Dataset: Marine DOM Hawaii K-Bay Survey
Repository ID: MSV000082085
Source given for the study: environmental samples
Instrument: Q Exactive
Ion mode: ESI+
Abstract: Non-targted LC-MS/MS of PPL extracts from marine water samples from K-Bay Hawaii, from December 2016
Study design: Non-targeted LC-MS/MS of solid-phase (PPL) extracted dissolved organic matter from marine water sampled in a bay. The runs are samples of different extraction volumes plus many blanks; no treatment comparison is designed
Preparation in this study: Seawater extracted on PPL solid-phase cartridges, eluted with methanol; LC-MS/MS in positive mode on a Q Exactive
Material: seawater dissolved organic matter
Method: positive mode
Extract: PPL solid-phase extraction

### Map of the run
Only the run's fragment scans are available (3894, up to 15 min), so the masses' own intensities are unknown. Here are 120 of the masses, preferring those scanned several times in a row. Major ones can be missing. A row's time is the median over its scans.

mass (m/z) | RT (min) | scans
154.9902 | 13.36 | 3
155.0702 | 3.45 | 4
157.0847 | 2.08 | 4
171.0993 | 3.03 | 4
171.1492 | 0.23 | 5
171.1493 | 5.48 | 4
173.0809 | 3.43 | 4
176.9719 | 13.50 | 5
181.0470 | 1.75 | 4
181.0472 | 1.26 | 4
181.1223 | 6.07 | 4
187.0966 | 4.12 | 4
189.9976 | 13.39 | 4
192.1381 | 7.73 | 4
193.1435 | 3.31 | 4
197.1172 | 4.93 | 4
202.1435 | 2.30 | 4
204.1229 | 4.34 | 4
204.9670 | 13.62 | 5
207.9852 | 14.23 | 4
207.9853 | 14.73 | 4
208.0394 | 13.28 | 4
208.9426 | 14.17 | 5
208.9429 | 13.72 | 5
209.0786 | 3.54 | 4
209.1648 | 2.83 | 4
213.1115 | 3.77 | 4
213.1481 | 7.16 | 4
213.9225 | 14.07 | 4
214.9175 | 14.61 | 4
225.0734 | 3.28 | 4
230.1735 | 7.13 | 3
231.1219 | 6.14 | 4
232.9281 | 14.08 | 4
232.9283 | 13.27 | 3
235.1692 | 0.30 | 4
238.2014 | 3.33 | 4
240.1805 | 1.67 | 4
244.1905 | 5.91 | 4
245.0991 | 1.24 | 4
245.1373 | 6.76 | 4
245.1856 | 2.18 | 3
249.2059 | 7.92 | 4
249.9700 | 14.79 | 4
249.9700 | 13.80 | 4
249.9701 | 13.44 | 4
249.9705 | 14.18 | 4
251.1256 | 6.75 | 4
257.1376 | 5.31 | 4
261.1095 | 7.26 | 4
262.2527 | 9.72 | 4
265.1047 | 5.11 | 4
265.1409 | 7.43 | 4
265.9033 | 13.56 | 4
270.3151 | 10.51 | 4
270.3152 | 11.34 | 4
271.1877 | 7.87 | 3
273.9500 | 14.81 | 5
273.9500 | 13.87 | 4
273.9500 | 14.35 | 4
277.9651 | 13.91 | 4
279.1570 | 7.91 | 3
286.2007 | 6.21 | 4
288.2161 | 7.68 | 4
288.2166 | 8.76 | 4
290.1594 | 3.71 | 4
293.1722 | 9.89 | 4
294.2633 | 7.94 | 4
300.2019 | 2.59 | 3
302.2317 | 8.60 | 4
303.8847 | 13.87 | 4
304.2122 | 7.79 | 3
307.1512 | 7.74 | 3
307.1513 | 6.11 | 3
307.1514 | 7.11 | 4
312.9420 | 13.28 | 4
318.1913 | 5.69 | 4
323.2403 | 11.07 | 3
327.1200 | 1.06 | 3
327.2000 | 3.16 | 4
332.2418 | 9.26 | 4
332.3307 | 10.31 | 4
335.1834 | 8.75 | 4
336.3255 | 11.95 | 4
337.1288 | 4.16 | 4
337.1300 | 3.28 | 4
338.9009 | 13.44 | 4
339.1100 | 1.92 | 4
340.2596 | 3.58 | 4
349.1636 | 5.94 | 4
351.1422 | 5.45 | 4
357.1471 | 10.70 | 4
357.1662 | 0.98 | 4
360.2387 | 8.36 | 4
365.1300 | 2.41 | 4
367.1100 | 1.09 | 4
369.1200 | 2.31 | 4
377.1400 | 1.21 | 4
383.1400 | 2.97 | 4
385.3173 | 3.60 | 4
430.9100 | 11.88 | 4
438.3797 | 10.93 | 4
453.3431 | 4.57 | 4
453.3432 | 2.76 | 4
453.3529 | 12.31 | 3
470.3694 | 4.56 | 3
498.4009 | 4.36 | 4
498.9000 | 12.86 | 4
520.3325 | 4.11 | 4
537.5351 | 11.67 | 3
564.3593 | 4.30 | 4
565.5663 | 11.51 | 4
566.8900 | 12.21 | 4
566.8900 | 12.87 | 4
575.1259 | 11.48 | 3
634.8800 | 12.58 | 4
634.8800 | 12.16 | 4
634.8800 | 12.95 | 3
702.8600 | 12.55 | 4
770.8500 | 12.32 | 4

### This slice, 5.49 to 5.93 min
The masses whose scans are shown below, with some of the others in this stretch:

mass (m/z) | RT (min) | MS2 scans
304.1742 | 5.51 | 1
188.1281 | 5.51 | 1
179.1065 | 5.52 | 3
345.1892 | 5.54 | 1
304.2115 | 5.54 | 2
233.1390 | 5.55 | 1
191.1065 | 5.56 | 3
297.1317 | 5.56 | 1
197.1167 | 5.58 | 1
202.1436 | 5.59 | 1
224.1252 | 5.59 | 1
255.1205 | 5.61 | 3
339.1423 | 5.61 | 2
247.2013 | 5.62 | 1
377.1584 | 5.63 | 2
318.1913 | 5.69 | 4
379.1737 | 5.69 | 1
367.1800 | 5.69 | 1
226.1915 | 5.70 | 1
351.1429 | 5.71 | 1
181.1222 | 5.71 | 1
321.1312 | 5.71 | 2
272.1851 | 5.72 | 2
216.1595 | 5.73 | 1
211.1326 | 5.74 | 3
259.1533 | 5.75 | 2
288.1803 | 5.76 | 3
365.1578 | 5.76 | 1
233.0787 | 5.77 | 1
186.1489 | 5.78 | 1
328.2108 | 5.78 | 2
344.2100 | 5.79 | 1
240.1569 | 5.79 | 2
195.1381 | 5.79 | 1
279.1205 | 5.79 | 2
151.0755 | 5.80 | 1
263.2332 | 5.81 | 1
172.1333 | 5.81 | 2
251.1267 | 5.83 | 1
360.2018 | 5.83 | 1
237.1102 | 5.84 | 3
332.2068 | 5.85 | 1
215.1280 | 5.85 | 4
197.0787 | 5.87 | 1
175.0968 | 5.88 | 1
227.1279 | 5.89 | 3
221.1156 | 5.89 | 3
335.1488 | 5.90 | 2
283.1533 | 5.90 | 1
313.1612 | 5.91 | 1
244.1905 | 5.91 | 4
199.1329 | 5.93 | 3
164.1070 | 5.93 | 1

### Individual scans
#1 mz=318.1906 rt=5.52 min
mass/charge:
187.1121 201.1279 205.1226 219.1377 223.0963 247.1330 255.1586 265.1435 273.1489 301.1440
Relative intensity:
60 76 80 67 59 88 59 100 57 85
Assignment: Tentative composition C15H28NO6+.
Fragment ions:
- 265.1435: C15H21O4+ loss of 2 H2O + NH3
- 255.1586: C14H23O4+ loss of CH5NO2
- 247.1330: C15H19O3+
- 223.0963: C12H15O4+
- 219.1377: C14H19O2+
- 205.1226: C13H17O2+
- 201.1279: C14H17O+
- 187.1121: C13H15O+

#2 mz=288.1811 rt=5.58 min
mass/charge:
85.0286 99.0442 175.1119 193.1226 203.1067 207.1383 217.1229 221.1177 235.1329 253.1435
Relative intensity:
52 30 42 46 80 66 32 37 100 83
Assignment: Ion C14H26NO5+, likely [M+NH4]+ of C14H22O5; structure open.
Fragment ions:
- 253.1435: C14H21O4+ loss of H2O + NH3
- 235.1329: C14H19O3+ loss of 2 H2O + NH3
- 221.1177: C13H17O3+
- 217.1229: C14H17O2+
- 207.1383: C13H19O2+
- 203.1067: C13H15O2+
- 193.1226: C12H17O2+
- 175.1119: C12H15O+
- 99.0442: C5H7O2+
- 85.0286: C4H5O2+

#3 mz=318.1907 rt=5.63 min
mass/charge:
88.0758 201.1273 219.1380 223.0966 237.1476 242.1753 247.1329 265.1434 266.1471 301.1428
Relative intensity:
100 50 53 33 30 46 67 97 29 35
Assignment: Tentative composition C15H28NO6+.
Fragment ions:
- 265.1434: C15H21O4+ loss of 2 H2O + NH3
- 247.1329: C15H19O3+
- 242.1753: C13H24NO3+ loss of C2H4O3
- 237.1476: C14H21O3+
- 223.0966: C12H15O4+
- 219.1380: C14H19O2+
- 201.1273: C14H17O+

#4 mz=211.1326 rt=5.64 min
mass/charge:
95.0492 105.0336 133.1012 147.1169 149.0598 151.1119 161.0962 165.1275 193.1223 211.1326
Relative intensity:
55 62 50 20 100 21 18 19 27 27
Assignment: Composition C12H19O3+; not identified further.
Fragment ions:
- 211.1326: C12H19O3+ (precursor)
- 193.1223: C12H17O2+ loss of H2O
- 165.1275: C11H17O+ loss of CH2O2
- 161.0962: C11H13O+
- 151.1119: C10H15O+ loss of C2H4O2
- 149.0598: C9H9O2+
- 147.1169: C11H15+ loss of CH2O2 + H2O
- 133.1012: C10H13+ loss of C2H6O3
- 105.0336: C7H5O+
- 95.0492: C6H7O+

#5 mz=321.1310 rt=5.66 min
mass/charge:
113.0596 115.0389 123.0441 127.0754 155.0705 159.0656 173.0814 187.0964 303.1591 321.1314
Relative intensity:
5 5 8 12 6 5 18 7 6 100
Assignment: Tentative composition C15H22NaO6+.
Fragment ions:
- 321.1314: C15H22NaO6+ (precursor)
- 187.0964: C9H15O4+
- 173.0814: C8H13O4+
- 159.0656: C7H11O4+
- 155.0705: C8H11O3+
- 127.0754: C7H11O2+
- 123.0441: C7H7O2+
- 115.0389: C5H7O3+
- 113.0596: C6H9O2+

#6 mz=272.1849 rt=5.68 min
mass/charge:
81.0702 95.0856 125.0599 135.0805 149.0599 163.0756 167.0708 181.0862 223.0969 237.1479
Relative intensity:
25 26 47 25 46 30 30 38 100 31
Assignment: Ion C14H26NO4+, likely [M+NH4]+ of C14H22O4; structure open.
Fragment ions:
- 237.1479: C14H21O3+ loss of H2O + NH3
- 149.0599: C9H9O2+
- 135.0805: C9H11O+
- 125.0599: C7H9O2+
- 95.0856: C7H11+
- 81.0702: C6H9+

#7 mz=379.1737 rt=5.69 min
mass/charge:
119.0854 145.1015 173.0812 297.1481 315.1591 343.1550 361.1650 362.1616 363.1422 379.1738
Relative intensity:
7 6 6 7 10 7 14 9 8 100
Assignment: Tentative composition C20H27O7+.
Fragment ions:
- 379.1738: C20H27O7+ (precursor)
- 363.1422: C19H23O7+ loss of CH4
- 361.1650: C20H25O6+ loss of H2O
- 343.1550: C20H23O5+ loss of 2 H2O
- 315.1591: C19H23O4+ loss of CH2O2 + H2O
- 297.1481: C19H21O3+
- 173.0812: C8H13O4+
- 145.1015: C11H13+
- 119.0854: C9H11+

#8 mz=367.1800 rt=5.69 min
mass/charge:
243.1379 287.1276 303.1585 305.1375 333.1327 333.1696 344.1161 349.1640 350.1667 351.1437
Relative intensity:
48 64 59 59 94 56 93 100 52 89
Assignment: Likely metal adduct ion.

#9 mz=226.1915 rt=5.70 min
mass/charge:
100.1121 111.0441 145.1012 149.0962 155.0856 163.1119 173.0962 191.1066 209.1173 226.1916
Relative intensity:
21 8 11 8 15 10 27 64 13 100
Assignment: Tentative composition C12H24N3O+. This spectrum alone may not be enough to confirm it. Some main peaks are unassigned, so the spectrum may be mixed.

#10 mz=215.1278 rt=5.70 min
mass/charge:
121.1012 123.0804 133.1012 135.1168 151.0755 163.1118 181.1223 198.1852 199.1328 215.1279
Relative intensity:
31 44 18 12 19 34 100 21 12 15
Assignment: Ion C11H19O4+, likely [M+H]+ of C11H18O4; structure open.

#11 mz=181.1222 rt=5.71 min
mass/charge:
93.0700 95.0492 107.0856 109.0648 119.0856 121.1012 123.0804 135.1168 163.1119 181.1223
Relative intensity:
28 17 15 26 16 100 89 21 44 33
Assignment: Composition C11H17O2+; not identified further. Possibly formed in the source.
Fragment ions:
- 181.1223: C11H17O2+ (precursor)
- 163.1119: C11H15O+ loss of H2O
- 135.1168: C10H15+ loss of CH2O2
- 123.0804: C8H11O+ loss of C3H6O
- 121.1012: C9H13+ loss of C2H4O2
- 119.0856: C9H11+ loss of C2H6O2
- 109.0648: C7H9O+ loss of C4H8O
- 107.0856: C8H11+ loss of C3H6O2
- 95.0492: C6H7O+ loss of C5H10O
- 93.0700: C7H9+ loss of C4H8O2

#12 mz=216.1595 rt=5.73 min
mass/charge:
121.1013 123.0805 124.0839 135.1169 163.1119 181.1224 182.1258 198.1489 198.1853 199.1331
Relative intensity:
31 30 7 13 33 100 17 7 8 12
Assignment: Ion C11H22NO3+, likely [M+NH4]+ of C11H18O3; structure open.
Ranked candidates for C11H18O3 [M+NH4]+:
- 5-(6-oxoheptyl)oxolan-2-one, CC(=O)CCCCCC1CCC(=O)O1, p=0.30
- undecane-2,5,10-trione, CC(=O)CCCCC(=O)CCC(C)=O, p=0.12
- CC(=O)CCCCC1OC(=O)CC1C (in silico), p=0.04
- other, p=0.54
Fragment ions:
- 199.1331: C11H19O3+ loss of NH3
- 198.1489: C11H20NO2+ loss of H2O
- 181.1224: C11H17O2+ loss of H2O + NH3
- 163.1119: C11H15O+ loss of 2 H2O + NH3
- 135.1169: C10H15+
- 123.0805: C8H11O+
- 121.1013: C9H13+

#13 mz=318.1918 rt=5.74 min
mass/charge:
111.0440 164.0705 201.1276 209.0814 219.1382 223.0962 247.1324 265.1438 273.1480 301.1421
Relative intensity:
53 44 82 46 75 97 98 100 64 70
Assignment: Tentative composition C15H28NO6+. This spectrum alone may not be enough to confirm it.
Fragment ions:
- 265.1438: C15H21O4+ loss of 2 H2O + NH3
- 247.1324: C15H19O3+
- 223.0962: C12H15O4+
- 219.1382: C14H19O2+
- 201.1276: C14H17O+
- 164.0705: C9H10NO2+
- 111.0440: C6H7O2+

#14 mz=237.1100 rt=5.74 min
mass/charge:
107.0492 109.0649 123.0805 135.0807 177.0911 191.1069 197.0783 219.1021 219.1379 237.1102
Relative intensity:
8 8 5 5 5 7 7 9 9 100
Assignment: Ion C11H18NaO4+, likely [M+Na]+ of C11H18O4; structure open. Another ion of the same compound would help confirm this.
Fragment ions:
- 237.1102: C11H18NaO4+ (precursor)
- 197.0783: C8H14NaO4+ loss of C3H4
- 177.0911: C11H13O2+
- 135.0807: C9H11O+
- 123.0805: C8H11O+
- 109.0649: C7H9O+
- 107.0492: C7H7O+

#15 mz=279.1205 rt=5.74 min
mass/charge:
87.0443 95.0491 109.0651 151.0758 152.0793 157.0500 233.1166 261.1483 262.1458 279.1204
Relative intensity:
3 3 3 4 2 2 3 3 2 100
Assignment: Tentative composition C13H20NaO5+. Another ion of the same compound would help confirm this.
Fragment ions:
- 279.1204: C13H20NaO5+ (precursor)
- 157.0500: C7H9O4+
- 151.0758: C9H11O2+
- 109.0651: C7H9O+
- 95.0491: C6H7O+
- 87.0443: C4H7O2+

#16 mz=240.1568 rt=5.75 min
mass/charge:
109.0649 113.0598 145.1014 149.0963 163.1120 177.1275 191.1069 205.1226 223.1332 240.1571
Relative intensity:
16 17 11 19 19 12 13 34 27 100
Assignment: No formula scored well. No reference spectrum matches.

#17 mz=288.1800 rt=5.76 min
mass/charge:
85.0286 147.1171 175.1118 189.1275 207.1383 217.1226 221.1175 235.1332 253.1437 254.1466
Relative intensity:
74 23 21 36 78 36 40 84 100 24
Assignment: Composition C14H26NO5+; not identified further.
Fragment ions:
- 253.1437: C14H21O4+ loss of H2O + NH3
- 235.1332: C14H19O3+ loss of 2 H2O + NH3
- 221.1175: C13H17O3+
- 217.1226: C14H17O2+
- 207.1383: C13H19O2+
- 189.1275: C13H17O+
- 175.1118: C12H15O+
- 147.1171: C11H15+
- 85.0286: C4H5O2+

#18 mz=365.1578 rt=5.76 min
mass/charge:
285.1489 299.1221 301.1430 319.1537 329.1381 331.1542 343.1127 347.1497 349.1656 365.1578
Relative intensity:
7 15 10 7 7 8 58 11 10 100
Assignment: Ion C19H25O7+, likely [M+H]+ of C19H24O7; structure open.

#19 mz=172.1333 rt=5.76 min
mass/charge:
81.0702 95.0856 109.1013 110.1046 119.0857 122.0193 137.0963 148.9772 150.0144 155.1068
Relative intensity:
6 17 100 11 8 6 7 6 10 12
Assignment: Ion C9H18NO2+, likely [M+NH4]+ of C9H14O2; structure open.
Fragment ions:
- 155.1068: C9H15O2+ loss of NH3
- 137.0963: C9H13O+ loss of H2O + NH3
- 119.0857: C9H11+ loss of 2 H2O + NH3
- 109.1013: C8H13+ loss of CH5NO2
- 95.0856: C7H11+ loss of C2H7NO2
- 81.0702: C6H9+ loss of C3H9NO2

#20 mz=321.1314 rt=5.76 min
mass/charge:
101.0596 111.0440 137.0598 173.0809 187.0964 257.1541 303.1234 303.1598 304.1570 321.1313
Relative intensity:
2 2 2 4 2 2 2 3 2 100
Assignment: Tentative composition C15H22NaO6+.
Fragment ions:
- 321.1313: C15H22NaO6+ (precursor)
- 187.0964: C9H15O4+
- 173.0809: C8H13O4+
- 137.0598: C8H9O2+
- 111.0440: C6H7O2+
- 101.0596: C5H9O2+

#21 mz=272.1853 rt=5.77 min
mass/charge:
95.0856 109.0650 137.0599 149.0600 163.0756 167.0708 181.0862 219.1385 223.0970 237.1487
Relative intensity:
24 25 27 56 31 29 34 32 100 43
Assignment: Ion C14H26NO4+, likely [M+NH4]+ of C14H22O4; structure open.
Fragment ions:
- 237.1487: C14H21O3+ loss of H2O + NH3
- 219.1385: C14H19O2+ loss of 2 H2O + NH3
- 149.0600: C9H9O2+
- 137.0599: C8H9O2+
- 109.0650: C7H9O+
- 95.0856: C7H11+

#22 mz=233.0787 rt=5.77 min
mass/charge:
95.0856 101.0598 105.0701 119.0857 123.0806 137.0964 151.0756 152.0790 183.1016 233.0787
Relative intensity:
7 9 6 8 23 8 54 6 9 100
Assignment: Ion C11H14NaO4+, likely [M+Na]+ of C11H14O4; structure open.
Ranked candidates for C11H14O4 [M+Na]+:
- COc1ccc(CCC(=O)O)cc1OC, p=0.15
- other, p=0.85
Fragment ions:
- 233.0787: C11H14NaO4+ (precursor)
- 151.0756: C9H11O2+ loss of C2H3NaO2
- 137.0964: C9H13O+ loss of C2HNaO3
- 123.0806: C8H11O+
- 119.0857: C9H11+
- 105.0701: C8H9+
- 101.0598: C5H9O2+
- 95.0856: C7H11+

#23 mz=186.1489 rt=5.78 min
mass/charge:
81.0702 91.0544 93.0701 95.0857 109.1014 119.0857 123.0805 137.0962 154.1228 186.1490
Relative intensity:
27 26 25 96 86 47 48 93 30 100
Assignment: Composition C10H20NO2+; not identified further.
Fragment ions:
- 186.1490: C10H20NO2+ (precursor)
- 154.1228: C9H16NO+ loss of CH4O
- 137.0962: C9H13O+
- 123.0805: C8H11O+
- 119.0857: C9H11+
- 109.1014: C8H13+ loss of C2H7NO2
- 95.0857: C7H11+ loss of C3H9NO2
- 93.0701: C7H9+
- 91.0544: C7H7+
- 81.0702: C6H9+

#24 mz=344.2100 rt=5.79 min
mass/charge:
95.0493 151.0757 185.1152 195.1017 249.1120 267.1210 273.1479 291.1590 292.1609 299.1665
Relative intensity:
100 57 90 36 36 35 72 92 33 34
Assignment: No formula scored well. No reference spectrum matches.

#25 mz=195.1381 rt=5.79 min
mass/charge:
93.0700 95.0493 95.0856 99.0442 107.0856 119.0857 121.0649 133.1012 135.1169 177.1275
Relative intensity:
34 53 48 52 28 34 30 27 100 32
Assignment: Composition C12H19O2+; not identified further.
Fragment ions:
- 177.1275: C12H17O+ loss of H2O
- 135.1169: C10H15+ loss of C2H4O2
- 133.1012: C10H13+ loss of C2H6O2
- 121.0649: C8H9O+ loss of C4H10O
- 119.0857: C9H11+ loss of C3H8O2
- 107.0856: C8H11+ loss of C4H8O2
- 99.0442: C5H7O2+ loss of C7H12
- 95.0856: C7H11+
- 95.0493: C6H7O+
- 93.0700: C7H9+

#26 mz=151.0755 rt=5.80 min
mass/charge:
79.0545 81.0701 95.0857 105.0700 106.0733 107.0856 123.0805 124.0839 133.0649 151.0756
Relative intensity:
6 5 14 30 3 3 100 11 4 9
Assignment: Composition C9H11O2+; not identified further.
Fragment ions:
- 151.0756: C9H11O2+ (precursor)
- 133.0649: C9H9O+ loss of H2O
- 123.0805: C8H11O+ loss of CO
- 105.0700: C8H9+ loss of CH2O2
- 95.0857: C7H11+ loss of C2O2
- 81.0701: C6H9+ loss of C3H2O2
- 79.0545: C6H7+ loss of C3H4O2

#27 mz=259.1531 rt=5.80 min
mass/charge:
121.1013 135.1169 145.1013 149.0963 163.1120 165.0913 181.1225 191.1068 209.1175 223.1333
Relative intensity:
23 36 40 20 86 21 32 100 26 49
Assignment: Ion C13H23O5+, likely [M+H]+ of C13H22O5; structure open.
Fragment ions:
- 223.1333: C13H19O3+ loss of 2 H2O
- 209.1175: C12H17O3+
- 191.1068: C12H15O2+
- 181.1225: C11H17O2+ loss of C2H6O3
- 165.0913: C10H13O2+
- 163.1120: C11H15O+
- 149.0963: C10H13O+
- 145.1013: C11H13+
- 135.1169: C10H15+
- 121.1013: C9H13+

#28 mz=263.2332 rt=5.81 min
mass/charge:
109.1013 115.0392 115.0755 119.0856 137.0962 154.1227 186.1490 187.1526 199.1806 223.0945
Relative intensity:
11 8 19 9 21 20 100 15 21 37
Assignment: No formula scored well. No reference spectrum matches.

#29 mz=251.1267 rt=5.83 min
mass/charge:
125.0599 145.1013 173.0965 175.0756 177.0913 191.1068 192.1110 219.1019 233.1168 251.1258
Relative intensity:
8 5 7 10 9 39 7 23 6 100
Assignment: Ion C12H20NaO4+, likely [M+Na]+ of C12H20O4; structure open.
Fragment ions:
- 251.1258: C12H20NaO4+ (precursor)
- 191.1068: C12H15O2+
- 177.0913: C11H13O2+
- 173.0965: C12H13O+
- 145.1013: C11H13+
- 125.0599: C7H9O2+

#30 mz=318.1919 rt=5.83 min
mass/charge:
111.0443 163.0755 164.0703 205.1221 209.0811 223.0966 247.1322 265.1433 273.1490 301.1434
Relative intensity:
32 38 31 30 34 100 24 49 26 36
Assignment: Tentative composition C15H28NO6+.
Fragment ions:
- 265.1433: C15H21O4+ loss of 2 H2O + NH3
- 247.1322: C15H19O3+
- 223.0966: C12H15O4+
- 205.1221: C13H17O2+
- 164.0703: C9H10NO2+
- 163.0755: C10H11O2+
- 111.0443: C6H7O2+

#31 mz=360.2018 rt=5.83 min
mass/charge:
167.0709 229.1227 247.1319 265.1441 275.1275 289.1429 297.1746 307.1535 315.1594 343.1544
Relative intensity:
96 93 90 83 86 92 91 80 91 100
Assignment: Tentative composition C17H30NO7+. This spectrum alone may not be enough to confirm it.
Fragment ions:
- 307.1535: C17H23O5+ loss of 2 H2O + NH3
- 289.1429: C17H21O4+
- 275.1275: C16H19O4+
- 265.1441: C15H21O4+
- 247.1319: C15H19O3+
- 229.1227: C15H17O2+
- 167.0709: C9H11O3+

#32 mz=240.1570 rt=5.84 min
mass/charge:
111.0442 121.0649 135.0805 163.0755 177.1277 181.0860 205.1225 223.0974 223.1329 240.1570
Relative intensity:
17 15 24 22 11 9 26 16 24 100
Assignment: No formula scored well. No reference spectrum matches.

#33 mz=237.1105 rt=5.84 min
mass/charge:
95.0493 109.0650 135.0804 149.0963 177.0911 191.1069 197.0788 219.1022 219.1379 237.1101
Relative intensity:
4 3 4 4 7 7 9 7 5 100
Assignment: Ion C11H18NaO4+, likely [M+Na]+ of C11H18O4; structure open. Another ion of the same compound would help confirm this.
Fragment ions:
- 237.1101: C11H18NaO4+ (precursor)
- 197.0788: C8H14NaO4+ loss of C3H4
- 177.0911: C11H13O2+
- 149.0963: C10H13O+
- 135.0804: C9H11O+
- 109.0650: C7H9O+
- 95.0493: C6H7O+

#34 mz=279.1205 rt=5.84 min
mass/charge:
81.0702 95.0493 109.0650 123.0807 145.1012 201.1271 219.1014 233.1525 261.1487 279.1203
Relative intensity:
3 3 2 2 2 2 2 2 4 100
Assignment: Composition C13H20NaO5+; not identified further. Another ion of the same compound would help confirm this.
Fragment ions:
- 279.1203: C13H20NaO5+ (precursor)
- 219.1014: C13H15O3+
- 145.1012: C11H13+
- 123.0807: C8H11O+
- 109.0650: C7H9O+
- 95.0493: C6H7O+
- 81.0702: C6H9+

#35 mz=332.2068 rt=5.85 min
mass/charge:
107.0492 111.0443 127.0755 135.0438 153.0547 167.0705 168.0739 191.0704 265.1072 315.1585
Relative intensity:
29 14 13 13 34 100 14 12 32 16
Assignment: Tentative composition C16H30NO6+.
Fragment ions:
- 167.0705: C9H11O3+
- 153.0547: C8H9O3+
- 135.0438: C8H7O2+
- 127.0755: C7H11O2+
- 111.0443: C6H7O2+
- 107.0492: C7H7O+

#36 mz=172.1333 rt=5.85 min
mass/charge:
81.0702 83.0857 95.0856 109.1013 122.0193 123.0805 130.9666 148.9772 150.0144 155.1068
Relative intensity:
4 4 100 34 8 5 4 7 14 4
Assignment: Composition C9H18NO2+; not identified further.
Fragment ions:
- 155.1068: C9H15O2+ loss of NH3
- 123.0805: C8H11O+
- 109.1013: C8H13+ loss of CH5NO2
- 95.0856: C7H11+ loss of C2H7NO2

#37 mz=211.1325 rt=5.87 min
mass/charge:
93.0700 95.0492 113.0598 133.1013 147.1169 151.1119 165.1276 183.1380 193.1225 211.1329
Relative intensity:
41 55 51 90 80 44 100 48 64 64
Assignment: Composition C12H19O3+; not identified further.
Fragment ions:
- 211.1329: C12H19O3+ (precursor)
- 193.1225: C12H17O2+ loss of H2O
- 183.1380: C11H19O2+ loss of CO
- 165.1276: C11H17O+ loss of CH2O2
- 151.1119: C10H15O+ loss of C2H4O2
- 147.1169: C11H15+ loss of CH2O2 + H2O
- 133.1013: C10H13+ loss of C2H6O3
- 113.0598: C6H9O2+ loss of C6H10O
- 95.0492: C6H7O+
- 93.0700: C7H9+

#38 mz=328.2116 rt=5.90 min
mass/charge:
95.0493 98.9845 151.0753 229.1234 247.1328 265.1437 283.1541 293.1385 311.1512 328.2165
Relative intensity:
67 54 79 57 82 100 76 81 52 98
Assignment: Losses from the precursor: C2H7N to 283.1541. By mass alone: 95.0493 C6H7O+. No formula scored well. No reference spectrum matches.

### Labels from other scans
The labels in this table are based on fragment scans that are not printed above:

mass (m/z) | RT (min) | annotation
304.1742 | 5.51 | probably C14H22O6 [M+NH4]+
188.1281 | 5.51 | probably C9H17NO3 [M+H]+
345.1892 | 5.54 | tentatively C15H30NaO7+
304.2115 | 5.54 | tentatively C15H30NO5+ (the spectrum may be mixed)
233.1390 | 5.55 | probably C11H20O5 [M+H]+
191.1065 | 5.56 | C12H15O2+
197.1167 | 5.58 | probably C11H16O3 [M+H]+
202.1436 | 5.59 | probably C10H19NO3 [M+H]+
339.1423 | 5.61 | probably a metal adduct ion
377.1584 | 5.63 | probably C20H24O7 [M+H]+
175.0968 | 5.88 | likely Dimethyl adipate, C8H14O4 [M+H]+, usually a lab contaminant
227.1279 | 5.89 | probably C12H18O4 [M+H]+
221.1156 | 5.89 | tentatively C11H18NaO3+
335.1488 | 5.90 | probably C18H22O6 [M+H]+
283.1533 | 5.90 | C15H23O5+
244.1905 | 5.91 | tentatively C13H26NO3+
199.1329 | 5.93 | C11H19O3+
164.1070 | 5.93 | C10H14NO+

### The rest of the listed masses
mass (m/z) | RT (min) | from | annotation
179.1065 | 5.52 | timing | probably [M+H-H2O]+ of the molecule that gives 197.1167 (C11H16O3)
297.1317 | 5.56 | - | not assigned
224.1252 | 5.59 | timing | probably [M+Na]+ of the molecule that gives 202.1436 (C10H19NO3)
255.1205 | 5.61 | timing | probably [M+Na]+ of the molecule that gives 233.1390 (C11H20O5)
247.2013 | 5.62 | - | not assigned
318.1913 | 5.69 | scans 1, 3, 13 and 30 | tentatively C15H28NO6+
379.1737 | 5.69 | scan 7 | tentatively C20H27O7+
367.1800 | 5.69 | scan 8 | probably a metal adduct ion
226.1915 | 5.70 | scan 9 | tentatively C12H24N3O+ (the spectrum may be mixed)
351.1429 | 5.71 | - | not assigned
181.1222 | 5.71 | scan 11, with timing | probably [M+H-H2O]+ of the molecule that gives 216.1595 (C11H18O3)
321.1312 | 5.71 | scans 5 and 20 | tentatively C15H22NaO6+
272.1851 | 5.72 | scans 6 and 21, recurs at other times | probably C14H22O4 [M+NH4]+ (perhaps background, or a peak's tail)
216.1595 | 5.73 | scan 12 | probably C11H18O3 [M+NH4]+
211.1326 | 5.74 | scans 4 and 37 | C12H19O3+
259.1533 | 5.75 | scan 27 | probably C13H22O5 [M+H]+
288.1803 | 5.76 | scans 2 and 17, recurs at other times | probably C14H22O5 [M+NH4]+ (perhaps background, or a peak's tail)
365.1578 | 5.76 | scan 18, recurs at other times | probably C19H24O7 [M+H]+ (perhaps background, or a peak's tail)
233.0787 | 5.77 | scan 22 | probably C11H14O4 [M+Na]+
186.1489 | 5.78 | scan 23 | C10H20NO2+
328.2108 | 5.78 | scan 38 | not assigned
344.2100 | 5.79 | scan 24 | not assigned
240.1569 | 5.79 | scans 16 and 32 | not assigned
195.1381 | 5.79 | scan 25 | C12H19O2+
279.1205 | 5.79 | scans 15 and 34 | tentatively C13H20NaO5+
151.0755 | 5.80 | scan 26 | C9H11O2+
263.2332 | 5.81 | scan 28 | not assigned
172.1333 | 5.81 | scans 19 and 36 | probably C9H14O2 [M+NH4]+
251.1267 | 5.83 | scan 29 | probably C12H20O4 [M+Na]+
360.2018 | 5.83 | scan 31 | tentatively C17H30NO7+
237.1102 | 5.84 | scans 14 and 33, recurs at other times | probably C11H18O4 [M+Na]+ (perhaps background, or a peak's tail)
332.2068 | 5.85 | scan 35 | tentatively C16H30NO6+
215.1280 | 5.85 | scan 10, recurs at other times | probably C11H18O4 [M+H]+ (perhaps background, or a peak's tail)
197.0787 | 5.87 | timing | probably [M+Na]+ of the molecule that gives 175.0968 (likely Dimethyl adipate), usually a lab contaminant
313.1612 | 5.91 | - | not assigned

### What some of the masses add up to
- At 5.55 min, 2 masses probably come from one molecule, C11H20O5: 233.1390 [M+H]+ and 255.1205 [M+Na]+.
- At 5.58 min, 2 masses probably come from one molecule, C11H16O3: 197.1167 [M+H]+ and 179.1065 [M+H-H2O]+.
- At 5.59 min, 2 masses probably come from one molecule, C10H19NO3: 202.1436 [M+H]+ and 224.1252 [M+Na]+.
- At 5.73 min, 2 masses probably come from one molecule, C11H18O3: 216.1595 [M+NH4]+ and 181.1222 [M+H-H2O]+.
- At 5.88 min, 2 masses probably come from one molecule, likely Dimethyl adipate (C8H14O4), usually a lab contaminant: 175.0968 [M+H]+ and 197.0787 [M+Na]+.